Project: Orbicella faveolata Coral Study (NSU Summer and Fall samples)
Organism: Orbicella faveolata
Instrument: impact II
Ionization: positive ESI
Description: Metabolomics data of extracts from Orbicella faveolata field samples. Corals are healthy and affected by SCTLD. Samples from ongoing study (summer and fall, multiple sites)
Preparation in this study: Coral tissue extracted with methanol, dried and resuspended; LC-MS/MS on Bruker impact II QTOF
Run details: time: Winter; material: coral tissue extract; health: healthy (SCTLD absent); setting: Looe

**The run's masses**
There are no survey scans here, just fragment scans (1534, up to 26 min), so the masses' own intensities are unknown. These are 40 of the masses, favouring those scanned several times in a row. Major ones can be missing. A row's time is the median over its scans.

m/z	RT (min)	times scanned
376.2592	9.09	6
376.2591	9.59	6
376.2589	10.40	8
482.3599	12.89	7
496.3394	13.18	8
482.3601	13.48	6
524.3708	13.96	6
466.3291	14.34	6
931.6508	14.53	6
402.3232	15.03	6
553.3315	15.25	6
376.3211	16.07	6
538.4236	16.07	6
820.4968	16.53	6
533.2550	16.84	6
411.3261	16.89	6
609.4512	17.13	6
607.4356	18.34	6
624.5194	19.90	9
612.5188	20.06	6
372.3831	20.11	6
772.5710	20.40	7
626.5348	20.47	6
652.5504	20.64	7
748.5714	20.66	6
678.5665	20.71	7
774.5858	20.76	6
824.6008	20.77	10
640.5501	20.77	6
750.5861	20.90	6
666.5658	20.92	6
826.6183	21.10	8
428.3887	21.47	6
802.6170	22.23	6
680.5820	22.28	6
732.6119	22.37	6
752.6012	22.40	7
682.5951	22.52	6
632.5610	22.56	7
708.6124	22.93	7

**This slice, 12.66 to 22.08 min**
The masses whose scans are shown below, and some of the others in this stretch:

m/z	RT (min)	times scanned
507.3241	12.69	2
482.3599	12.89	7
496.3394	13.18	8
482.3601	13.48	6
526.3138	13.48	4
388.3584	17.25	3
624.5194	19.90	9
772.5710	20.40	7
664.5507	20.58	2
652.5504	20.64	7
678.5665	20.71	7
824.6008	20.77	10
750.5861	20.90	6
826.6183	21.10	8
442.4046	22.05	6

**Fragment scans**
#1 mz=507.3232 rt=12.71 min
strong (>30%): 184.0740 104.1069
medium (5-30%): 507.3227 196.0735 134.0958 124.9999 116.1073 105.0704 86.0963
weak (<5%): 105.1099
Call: Small ions: 134.0958 C9H12N+, 116.1073 C6H14NO+, 105.0704 C8H9+, 104.1069 C5H14NO+, 86.0963 C5H12N+. Commonly read as 104.1069 (choline), though other structures fit. Formula: undetermined. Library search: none.

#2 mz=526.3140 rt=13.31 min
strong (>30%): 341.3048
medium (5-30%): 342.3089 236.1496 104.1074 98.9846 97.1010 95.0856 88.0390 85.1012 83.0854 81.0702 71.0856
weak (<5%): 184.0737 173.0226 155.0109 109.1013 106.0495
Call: Assigned product ions: 341.3048 C21H41O3+, 236.1496 C10H22NO5+, 98.9846 H4O4P+, 95.0856 C7H11+, 88.0390 C3H6NO2+, 85.1012 C6H13+. Composition C24H49NO9P+; not identified further. (p = 0.98) Likely class: Glycerophospholipids.

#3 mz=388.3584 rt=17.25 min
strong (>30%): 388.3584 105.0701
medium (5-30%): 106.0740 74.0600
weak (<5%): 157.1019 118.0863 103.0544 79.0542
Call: Fragment formulas: 105.0701 C8H9+, 103.0544 C8H7+, 74.0600 C3H8NO+. Tentative composition C26H46NO+. (p = 0.79)

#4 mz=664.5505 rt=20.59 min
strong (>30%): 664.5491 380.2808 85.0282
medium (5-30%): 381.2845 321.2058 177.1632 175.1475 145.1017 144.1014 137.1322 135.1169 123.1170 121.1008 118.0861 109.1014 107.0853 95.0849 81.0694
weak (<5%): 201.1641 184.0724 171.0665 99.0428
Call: Fragment formulas: 380.2808 C22H38NO4+, 95.0849 C7H11+, 85.0282 C4H5O2+. Tentative composition C40H74NO6+. (p = 0.60)

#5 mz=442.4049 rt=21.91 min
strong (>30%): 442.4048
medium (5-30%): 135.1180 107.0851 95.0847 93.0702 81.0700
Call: Composition C30H52NO+; not identified further. A better scan would help confirm this. (p = 0.96)

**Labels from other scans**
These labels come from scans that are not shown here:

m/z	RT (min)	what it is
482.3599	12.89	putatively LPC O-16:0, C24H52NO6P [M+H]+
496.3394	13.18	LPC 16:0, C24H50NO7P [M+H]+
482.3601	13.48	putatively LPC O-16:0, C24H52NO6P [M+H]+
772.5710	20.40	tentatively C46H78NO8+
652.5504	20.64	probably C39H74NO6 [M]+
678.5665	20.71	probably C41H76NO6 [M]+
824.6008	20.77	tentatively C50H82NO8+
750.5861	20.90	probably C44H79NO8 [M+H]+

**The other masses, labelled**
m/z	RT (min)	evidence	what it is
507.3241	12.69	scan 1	no label
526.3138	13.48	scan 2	C24H49NO9P+
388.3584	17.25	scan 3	tentatively C26H46NO+
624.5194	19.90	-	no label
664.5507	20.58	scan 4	tentatively C40H74NO6+
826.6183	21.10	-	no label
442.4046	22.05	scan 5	probably C30H52NO+